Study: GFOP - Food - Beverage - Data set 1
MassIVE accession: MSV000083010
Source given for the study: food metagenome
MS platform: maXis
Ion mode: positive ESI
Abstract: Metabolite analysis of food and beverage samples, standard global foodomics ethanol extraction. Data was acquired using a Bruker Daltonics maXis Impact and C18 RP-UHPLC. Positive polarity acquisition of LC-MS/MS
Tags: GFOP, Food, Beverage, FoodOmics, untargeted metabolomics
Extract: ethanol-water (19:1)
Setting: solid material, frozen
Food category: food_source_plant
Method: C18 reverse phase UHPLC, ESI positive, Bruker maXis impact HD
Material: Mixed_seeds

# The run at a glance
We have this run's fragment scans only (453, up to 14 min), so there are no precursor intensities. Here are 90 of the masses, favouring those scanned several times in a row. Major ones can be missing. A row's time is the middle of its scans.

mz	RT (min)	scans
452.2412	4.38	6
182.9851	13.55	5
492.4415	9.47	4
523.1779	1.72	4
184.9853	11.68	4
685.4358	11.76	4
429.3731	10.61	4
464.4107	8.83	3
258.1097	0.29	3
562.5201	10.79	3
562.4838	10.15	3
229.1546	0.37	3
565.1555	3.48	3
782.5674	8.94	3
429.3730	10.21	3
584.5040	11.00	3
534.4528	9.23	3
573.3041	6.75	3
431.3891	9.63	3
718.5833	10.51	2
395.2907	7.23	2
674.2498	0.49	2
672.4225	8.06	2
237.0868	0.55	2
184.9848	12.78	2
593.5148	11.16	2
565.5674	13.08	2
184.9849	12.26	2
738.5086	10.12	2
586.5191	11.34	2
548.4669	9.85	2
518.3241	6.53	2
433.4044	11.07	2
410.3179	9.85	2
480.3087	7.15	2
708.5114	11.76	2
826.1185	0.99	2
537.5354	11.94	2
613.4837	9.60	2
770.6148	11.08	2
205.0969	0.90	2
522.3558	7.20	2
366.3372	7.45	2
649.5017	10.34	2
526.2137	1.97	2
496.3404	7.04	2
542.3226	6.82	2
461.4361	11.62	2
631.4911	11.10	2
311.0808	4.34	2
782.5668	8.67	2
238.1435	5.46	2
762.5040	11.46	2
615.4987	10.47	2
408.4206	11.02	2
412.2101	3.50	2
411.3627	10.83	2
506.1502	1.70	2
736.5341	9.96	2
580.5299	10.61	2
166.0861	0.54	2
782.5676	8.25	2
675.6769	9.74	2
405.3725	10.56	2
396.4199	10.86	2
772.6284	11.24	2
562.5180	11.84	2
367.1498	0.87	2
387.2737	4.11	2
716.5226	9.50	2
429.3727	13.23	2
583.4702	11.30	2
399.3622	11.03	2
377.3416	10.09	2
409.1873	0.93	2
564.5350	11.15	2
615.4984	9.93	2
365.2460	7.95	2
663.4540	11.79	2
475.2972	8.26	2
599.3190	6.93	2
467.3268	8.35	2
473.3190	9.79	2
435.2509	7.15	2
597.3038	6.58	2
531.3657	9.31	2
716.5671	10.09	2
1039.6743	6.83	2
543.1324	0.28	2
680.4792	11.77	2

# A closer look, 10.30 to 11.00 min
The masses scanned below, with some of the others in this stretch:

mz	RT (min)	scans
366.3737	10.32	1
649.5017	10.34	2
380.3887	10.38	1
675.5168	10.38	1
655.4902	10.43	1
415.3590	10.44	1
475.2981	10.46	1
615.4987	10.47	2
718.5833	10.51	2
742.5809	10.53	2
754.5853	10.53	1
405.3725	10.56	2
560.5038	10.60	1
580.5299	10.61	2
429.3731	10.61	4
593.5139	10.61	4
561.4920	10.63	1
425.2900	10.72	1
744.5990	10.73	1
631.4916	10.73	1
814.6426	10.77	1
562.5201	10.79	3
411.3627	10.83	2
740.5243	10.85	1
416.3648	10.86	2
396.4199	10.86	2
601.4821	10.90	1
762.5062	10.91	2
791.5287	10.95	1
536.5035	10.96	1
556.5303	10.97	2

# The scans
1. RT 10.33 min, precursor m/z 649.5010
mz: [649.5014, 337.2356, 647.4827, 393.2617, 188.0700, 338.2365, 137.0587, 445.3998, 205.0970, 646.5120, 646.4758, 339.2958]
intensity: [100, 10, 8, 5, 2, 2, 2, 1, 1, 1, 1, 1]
Tentative composition C37H70NaO7+.
Fragment ions: 137.0587 = C8H9O2+; 393.2617 = C21H38NaO5+; 445.3998 = C28H54NaO2+; 649.5014 = precursor

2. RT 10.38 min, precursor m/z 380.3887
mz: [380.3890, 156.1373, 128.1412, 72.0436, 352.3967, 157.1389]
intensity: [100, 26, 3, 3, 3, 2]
Composition C25H50NO+; not identified further. This scan alone may not settle the call. (p = 0.96).
Fragment ions: 72.0436 = C3H6NO+; 156.1373 = C9H18NO+; 380.3890 = precursor

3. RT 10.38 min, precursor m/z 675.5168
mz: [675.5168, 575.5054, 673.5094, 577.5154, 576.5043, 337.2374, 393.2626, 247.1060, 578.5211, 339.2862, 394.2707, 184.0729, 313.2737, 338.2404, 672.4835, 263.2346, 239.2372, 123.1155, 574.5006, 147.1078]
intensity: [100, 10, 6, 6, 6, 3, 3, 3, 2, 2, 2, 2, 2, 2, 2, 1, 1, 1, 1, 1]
Tentative composition C39H72NaO7+.
Fragment ions: 239.2372 = C16H31O+; 263.2346 = C16H32NaO+; 313.2737 = C19H37O3+; 337.2374 = C20H33O4+; 339.2862 = C19H40NaO3+; 394.2707 = C23H38O5+•; 575.5054 = C37H67O4+; 577.5154 = C35H70NaO4+ (loss of C4H2O3)

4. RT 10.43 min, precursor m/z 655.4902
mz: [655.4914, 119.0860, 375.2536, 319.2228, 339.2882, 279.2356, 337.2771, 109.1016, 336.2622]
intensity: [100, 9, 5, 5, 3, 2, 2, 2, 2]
Tentative composition C39H68NaO6+.
Fragment ions: 109.1016 = C8H13+; 119.0860 = C9H11+; 319.2228 = C18H32NaO3+; 375.2536 = C23H35O4+; 655.4914 = precursor

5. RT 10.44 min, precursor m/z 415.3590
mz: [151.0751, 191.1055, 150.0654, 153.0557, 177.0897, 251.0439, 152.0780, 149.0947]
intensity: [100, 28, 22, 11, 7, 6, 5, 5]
Tentative composition C28H47O2+. This scan alone may not settle the call. (p = 0.76).
Fragment ions: 151.0751 = C9H11O2+; 191.1055 = C12H15O2+
Structure candidates for C28H46O2 [M+H]+, most likely first: CC(C)=CCCC(C)CCCC(C)CCCC1(C)CCc2cc(O)c(C)c(C)c2O1, p=20%; CC(C)=CCCC(C)CCCC(C)CCCC1(C)CCc2c(C)c(O)cc(C)c2O1, p=9%; something else, p=71%

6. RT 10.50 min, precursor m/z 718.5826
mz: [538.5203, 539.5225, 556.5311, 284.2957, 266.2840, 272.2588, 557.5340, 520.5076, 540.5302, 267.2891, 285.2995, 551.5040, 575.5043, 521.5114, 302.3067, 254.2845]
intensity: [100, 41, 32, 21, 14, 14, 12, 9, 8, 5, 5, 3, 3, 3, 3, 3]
Likely the lipid HexCer 34:0;O3 (C40H79NO9, [M+H]+). (p = 0.77).
Fragment ions: 266.2840 = C18H36N+; 272.2588 = C16H34NO2+; 284.2957 = C18H38NO+; 520.5076 = C34H66NO2+; 538.5203 = C34H68NO3+; 556.5311 = C34H70NO4+

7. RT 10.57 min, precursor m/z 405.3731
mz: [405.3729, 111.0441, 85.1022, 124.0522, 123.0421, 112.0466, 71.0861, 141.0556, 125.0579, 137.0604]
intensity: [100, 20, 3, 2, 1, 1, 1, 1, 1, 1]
[M+H]+ of C27H48O2; probably 5-henicosylbenzene-1,3-diol, CCCCCCCCCCCCCCCCCCCCCc1cc(O)cc(O)c1 or a near isomer. (p = 0.72). Class: Phenols.
Fragment ions: 111.0441 = C6H7O2+; 405.3729 = precursor

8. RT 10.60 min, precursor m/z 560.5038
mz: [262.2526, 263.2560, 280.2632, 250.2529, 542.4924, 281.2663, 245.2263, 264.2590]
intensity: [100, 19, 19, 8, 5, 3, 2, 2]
A weak lead: Cer 36:4;O2, C36H65NO3, [M+H]+. (p = 0.51).
Fragment ions: 250.2529 = C17H32N+; 262.2526 = C18H32N+; 280.2632 = C18H34NO+; 542.4924 = C36H64NO2+ (loss of H2O)

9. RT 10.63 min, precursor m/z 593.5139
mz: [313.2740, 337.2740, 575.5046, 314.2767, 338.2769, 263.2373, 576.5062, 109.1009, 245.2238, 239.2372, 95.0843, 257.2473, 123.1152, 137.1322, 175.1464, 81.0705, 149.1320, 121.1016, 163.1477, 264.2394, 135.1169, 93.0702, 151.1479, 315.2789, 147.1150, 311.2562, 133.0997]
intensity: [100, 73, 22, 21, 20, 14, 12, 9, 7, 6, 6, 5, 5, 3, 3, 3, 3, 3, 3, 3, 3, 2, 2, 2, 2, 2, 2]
Tentative composition C37H69O5+.
Fragment ions: 109.1009 = C8H13+; 239.2372 = C16H31O+; 257.2473 = C16H33O2+; 263.2373 = C18H31O+; 313.2740 = C19H37O3+; 337.2740 = C21H37O3+; 575.5046 = C37H67O4+ (loss of H2O)

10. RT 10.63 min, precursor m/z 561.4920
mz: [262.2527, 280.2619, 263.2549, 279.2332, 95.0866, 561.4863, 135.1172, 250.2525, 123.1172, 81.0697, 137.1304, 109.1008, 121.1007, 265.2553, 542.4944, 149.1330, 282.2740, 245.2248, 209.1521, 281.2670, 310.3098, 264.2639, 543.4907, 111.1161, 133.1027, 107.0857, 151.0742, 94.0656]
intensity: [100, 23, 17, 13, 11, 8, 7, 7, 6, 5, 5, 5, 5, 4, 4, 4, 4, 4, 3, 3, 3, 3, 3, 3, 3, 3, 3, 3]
Small ions: 135.1172 C10H15+, 123.1172 C9H15+, 81.0697 C6H9+. No formula scored well. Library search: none.

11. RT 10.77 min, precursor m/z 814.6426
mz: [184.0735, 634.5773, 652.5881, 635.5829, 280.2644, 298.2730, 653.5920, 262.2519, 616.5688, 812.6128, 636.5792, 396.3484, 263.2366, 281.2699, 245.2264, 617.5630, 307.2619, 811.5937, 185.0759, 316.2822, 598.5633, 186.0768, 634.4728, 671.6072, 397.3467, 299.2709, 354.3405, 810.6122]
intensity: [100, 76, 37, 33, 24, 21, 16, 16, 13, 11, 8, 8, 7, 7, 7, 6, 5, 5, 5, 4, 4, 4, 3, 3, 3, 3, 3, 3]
Losses from the precursor: C6H10O5 to 652.5881, C6H12O6 to 634.5773. No formula scored well. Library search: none.

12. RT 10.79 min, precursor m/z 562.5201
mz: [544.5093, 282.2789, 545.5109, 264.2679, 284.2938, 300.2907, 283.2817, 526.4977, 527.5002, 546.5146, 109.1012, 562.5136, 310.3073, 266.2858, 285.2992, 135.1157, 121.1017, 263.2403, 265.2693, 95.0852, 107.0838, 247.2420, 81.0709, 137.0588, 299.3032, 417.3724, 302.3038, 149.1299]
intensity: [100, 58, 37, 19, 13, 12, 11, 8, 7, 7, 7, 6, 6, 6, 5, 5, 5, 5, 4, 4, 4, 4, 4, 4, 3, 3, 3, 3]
A weak lead: Cer 36:3;O2, C36H67NO3, [M+H]+. (p = 0.55).
Fragment ions: 95.0852 = C7H11+; 109.1012 = C8H13+; 121.1017 = C9H13+; 264.2679 = C18H34N+; 282.2789 = C18H36NO+; 284.2938 = C18H38NO+; 300.2907 = C18H38NO2+; 526.4977 = C36H64NO+ (loss of 2 H2O); 544.5093 = C36H66NO2+ (loss of H2O); 562.5136 = precursor

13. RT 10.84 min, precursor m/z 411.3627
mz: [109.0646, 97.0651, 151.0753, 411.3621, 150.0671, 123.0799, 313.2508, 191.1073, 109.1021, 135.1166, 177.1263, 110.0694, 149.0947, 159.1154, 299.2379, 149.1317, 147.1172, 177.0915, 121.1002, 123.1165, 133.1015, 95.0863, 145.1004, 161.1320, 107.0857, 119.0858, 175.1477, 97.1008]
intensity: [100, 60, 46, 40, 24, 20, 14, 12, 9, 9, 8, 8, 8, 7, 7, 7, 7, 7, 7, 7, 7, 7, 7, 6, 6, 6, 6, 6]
Ion C29H47O+, likely [M+H]+ of C29H46O; structure open. This scan alone may not settle the call. (p = 0.91).
Fragment ions: 95.0863 = C7H11+; 97.0651 = C6H9O+; 97.1008 = C7H13+; 107.0857 = C8H11+; 109.0646 = C7H9O+; 119.0858 = C9H11+; 121.1002 = C9H13+; 123.0799 = C8H11O+; 123.1165 = C9H15+; 133.1015 = C10H13+; 135.1166 = C10H15+; 145.1004 = C11H13+; 147.1172 = C11H15+; 149.1317 = C11H17+; 161.1320 = C12H17+; 175.1477 = C13H19+; 177.1263 = C12H17O+; 299.2379 = C21H31O+; 313.2508 = C22H33O+ (loss of C7H14); 411.3621 = precursor
Structure candidates for C29H46O [M+H]+, most likely first: Stigmasta-4,22-dien-3-one, CCC(C=CC(C)C1CCC2C3CCC4=CC(=O)CCC4(C)C3CCC12C)C(C)C, p=19%; C=C(CCC(C)C1CCC2C3CCC4=CC(=O)CCC4(C)C3CCC12C)C(C)CC, p=3%; something else, p=78%

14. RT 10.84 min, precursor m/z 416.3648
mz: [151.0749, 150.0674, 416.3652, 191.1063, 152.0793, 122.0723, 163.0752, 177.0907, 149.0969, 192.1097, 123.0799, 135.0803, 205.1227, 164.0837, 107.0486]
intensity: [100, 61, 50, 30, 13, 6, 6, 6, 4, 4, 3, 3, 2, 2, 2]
Ranked ion formulas (unconfirmed): C24H51NO2P+ 0.12. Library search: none.

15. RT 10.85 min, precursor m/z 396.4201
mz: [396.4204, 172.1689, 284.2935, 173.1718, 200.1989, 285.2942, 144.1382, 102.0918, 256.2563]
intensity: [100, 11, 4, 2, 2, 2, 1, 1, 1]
[M+H]+ of C26H53NO; a weak lead is N-octyloctadecanamide, CCCCCCCCCCCCCCCCCC(=O)NCCCCCCCC or something close to it. (p = 0.52). Class: Fatty Acyls.
Fragment ions: 102.0918 = C5H12NO+; 144.1382 = C8H18NO+; 172.1689 = C10H22NO+; 284.2935 = C18H38NO+; 396.4204 = precursor
Structure candidates for C26H53NO [M+H]+, most likely first: N-octyloctadecanamide, CCCCCCCCCCCCCCCCCC(=O)NCCCCCCCC, p=13%; N-hexadecyldecanamide, CCCCCCCCCCCCCCCCNC(=O)CCCCCCCCC, p=12%; 16-methyl-N-octylheptadecanamide, CCCCCCCCNC(=O)CCCCCCCCCCCCCCC(C)C, p=7%; N,N-dioctyldecanamide, CCCCCCCCCC(=O)N(CCCCCCCC)CCCCCCCC, p=4%; something else, p=64%

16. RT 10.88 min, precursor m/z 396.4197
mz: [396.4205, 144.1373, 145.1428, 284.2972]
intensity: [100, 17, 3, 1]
Tentative composition C26H54NO+. (p = 0.72).
Fragment ions: 144.1373 = C8H18NO+; 396.4205 = precursor
Structure candidates for C26H53NO [M+H]+, most likely first: N-octadecyloctanamide, CCCCCCCCCCCCCCCCCCNC(=O)CCCCCCC, p=6%; 16-methyl-N-octylheptadecanamide, CCCCCCCCNC(=O)CCCCCCCCCCCCCCC(C)C, p=4%; something else, p=90%

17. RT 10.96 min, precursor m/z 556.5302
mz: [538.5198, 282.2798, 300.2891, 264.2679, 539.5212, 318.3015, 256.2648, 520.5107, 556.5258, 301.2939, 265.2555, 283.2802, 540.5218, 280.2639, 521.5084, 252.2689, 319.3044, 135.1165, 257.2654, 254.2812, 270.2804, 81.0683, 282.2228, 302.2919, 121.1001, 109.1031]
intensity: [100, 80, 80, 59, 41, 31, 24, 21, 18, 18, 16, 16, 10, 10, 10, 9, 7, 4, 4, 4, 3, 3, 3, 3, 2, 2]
Likely the lipid Cer 34:0;O3 (C34H69NO4, [M+H]+). (p = 0.80).
Fragment ions: 252.2689 = C17H34N+; 264.2679 = C18H34N+; 280.2639 = C18H34NO+; 282.2798 = C18H36NO+; 300.2891 = C18H38NO2+; 318.3015 = C18H40NO3+; 520.5107 = C34H66NO2+ (loss of 2 H2O); 538.5198 = C34H68NO3+ (loss of H2O); 556.5258 = precursor

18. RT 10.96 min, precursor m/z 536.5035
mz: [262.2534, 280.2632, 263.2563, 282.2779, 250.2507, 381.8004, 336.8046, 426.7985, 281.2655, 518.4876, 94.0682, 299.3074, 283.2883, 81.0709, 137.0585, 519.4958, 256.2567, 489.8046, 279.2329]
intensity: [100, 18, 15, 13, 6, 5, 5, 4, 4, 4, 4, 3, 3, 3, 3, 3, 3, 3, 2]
A weak lead: Cer 34:2;O2, C34H65NO3, [M+H]+. This ion alone may not settle the call. (p = 0.56).
Fragment ions: 262.2534 = C18H32N+; 280.2632 = C18H34NO+; 282.2779 = C18H36NO+

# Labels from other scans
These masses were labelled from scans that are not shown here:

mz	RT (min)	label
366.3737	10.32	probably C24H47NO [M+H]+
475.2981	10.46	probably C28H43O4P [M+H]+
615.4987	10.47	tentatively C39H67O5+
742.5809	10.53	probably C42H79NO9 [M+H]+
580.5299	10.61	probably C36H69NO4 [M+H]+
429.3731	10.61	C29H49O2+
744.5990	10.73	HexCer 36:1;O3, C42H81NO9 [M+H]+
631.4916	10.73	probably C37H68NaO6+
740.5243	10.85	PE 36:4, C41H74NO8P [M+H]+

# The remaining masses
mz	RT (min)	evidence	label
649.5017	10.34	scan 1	tentatively C37H70NaO7+
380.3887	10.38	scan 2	probably C25H50NO+
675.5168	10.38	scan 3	tentatively C39H72NaO7+
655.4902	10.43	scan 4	tentatively C39H68NaO6+
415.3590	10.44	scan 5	tentatively C28H47O2+
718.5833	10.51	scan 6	likely HexCer 34:0;O3, C40H79NO9 [M+H]+
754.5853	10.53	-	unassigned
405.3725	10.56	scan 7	likely 5-henicosylbenzene-1,3-diol or an isomer, C27H48O2 [M+H]+
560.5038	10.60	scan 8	tentatively Cer 36:4;O2, C36H65NO3 [M+H]+
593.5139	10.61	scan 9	tentatively C37H69O5+
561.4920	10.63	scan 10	unassigned
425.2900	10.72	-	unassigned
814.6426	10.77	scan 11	unassigned
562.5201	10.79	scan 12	tentatively Cer 36:3;O2, C36H67NO3 [M+H]+
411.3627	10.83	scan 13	probably C29H46O [M+H]+
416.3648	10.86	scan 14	unassigned
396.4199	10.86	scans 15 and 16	tentatively N-octyloctadecanamide or an isomer, C26H53NO [M+H]+, usually a lab contaminant
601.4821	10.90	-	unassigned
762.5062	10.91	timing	probably [M+Na]+ of the molecule that gives 740.5243 (PE 36:4)
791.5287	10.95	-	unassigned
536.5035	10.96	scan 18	tentatively Cer 34:2;O2, C34H65NO3 [M+H]+
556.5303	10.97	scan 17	likely Cer 34:0;O3, C34H69NO4 [M+H]+

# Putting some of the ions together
- At 10.85 min, 2 masses probably come from one molecule, PE 36:4 (C41H74NO8P): 740.5243 [M+H]+ and 762.5062 [M+Na]+.